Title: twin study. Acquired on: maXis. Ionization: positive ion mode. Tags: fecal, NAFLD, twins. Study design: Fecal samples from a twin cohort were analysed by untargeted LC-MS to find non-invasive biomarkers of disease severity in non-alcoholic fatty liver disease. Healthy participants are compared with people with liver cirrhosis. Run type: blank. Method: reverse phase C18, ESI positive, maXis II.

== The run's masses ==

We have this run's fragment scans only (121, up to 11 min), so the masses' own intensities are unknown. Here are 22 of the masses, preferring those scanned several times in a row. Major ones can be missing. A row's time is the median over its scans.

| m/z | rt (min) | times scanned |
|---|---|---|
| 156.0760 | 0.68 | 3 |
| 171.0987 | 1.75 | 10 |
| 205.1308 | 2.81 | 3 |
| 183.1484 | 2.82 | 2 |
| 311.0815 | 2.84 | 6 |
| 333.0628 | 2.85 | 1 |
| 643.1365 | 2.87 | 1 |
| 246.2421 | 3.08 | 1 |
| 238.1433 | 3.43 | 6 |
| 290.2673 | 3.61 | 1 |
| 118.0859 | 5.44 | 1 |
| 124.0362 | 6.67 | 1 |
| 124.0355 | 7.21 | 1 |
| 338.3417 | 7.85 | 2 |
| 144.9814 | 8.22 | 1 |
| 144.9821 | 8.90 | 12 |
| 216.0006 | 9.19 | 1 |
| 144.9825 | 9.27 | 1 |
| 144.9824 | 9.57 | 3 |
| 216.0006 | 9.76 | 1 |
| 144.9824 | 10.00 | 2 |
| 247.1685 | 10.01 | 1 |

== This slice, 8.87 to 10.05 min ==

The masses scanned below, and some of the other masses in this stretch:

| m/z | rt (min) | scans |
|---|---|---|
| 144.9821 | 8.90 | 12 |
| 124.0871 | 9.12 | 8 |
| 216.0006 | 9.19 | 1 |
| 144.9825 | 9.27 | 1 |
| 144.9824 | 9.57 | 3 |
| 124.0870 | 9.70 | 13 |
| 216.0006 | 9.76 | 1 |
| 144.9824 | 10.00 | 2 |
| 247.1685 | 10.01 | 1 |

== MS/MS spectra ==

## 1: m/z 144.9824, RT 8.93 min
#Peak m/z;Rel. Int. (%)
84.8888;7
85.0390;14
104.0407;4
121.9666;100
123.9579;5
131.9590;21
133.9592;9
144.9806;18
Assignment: Reads as inorganic or metal-containing ion. Estimated probability 0.80.

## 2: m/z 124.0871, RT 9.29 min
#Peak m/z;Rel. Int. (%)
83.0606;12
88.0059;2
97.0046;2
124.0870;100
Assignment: Ion formula C6H10N3+; adduct and structure open. Estimated probability 0.97.
Assigned peaks: 83.0606 C4H7N2+ (C2H3N lost) | 124.0870 C6H10N3+ (precursor)

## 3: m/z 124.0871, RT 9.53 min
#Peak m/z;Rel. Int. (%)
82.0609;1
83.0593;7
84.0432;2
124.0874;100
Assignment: Ion formula C6H10N3+; adduct and structure open. Estimated probability 0.99.
Assigned peaks: 83.0593 C4H7N2+ (C2H3N lost) | 124.0874 C6H10N3+ (precursor)

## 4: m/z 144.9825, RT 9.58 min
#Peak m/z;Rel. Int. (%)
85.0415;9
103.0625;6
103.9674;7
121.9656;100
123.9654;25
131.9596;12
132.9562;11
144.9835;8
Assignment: Reads as inorganic or metal-containing ion. Estimated probability 0.80.

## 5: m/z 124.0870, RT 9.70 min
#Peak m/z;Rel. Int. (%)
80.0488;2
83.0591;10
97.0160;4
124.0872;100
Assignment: Ion formula C6H10N3+; adduct and structure open. Estimated probability 0.99.
Assigned peaks: 80.0488 C5H6N+ (CH4N2 lost) | 83.0591 C4H7N2+ (C2H3N lost) | 124.0872 C6H10N3+ (precursor)

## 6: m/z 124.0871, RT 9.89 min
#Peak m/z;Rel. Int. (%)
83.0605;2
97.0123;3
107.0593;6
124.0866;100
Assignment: Ion C6H10N3+, likely [M+H]+ of C6H9N3; structure open. Estimated probability 0.96.
Assigned peaks: 83.0605 C4H7N2+ (C2H3N lost) | 107.0593 C6H7N2+ (NH3 lost) | 124.0866 C6H10N3+ (precursor)
Possible structures for C6H9N3 [M+H]+ (probability): benzene-1,3,5-triamine, Nc1cc(N)cc(N)c1 (29%) | 2-amino-4,6-dimethylpyrimidine, Cc1cc(C)nc(N)n1 (9%) | benzene-1,2,4-triamine, Nc1ccc(N)c(N)c1 (4%) | 3-imino-2-methylbutanimidoyl cyanide, CC(=N)C(C)C(=N)C#N (3%) | something else (55%)

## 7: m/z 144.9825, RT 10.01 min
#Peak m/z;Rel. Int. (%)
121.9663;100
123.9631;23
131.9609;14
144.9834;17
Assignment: Reads as inorganic or metal-containing ion. Estimated probability 0.80.

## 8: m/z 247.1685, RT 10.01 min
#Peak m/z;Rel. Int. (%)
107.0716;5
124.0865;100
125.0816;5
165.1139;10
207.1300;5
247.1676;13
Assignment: Best ion formula, uncertain: C12H19N6+. Estimated probability 0.70.
Assigned peaks: 124.0865 C6H10N3+ | 125.0816 C5H9N4+ | 165.1139 C8H13N4+ (C4H6N2 lost) | 247.1676 C12H19N6+ (precursor)

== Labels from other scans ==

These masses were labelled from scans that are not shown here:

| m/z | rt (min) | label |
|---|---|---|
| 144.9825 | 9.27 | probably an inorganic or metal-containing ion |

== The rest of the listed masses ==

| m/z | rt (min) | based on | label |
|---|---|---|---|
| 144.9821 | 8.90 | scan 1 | probably an inorganic or metal-containing ion |
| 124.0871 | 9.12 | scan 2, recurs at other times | C6H10N3+ (perhaps background, or a peak's tail) |
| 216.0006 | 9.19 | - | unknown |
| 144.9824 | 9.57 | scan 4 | probably an inorganic or metal-containing ion |
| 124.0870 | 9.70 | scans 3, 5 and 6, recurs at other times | probably C6H9N3 [M+H]+ (perhaps background, or a peak's tail) |
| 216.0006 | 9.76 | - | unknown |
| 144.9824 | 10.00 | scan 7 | probably an inorganic or metal-containing ion |
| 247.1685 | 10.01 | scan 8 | tentatively C12H19N6+ |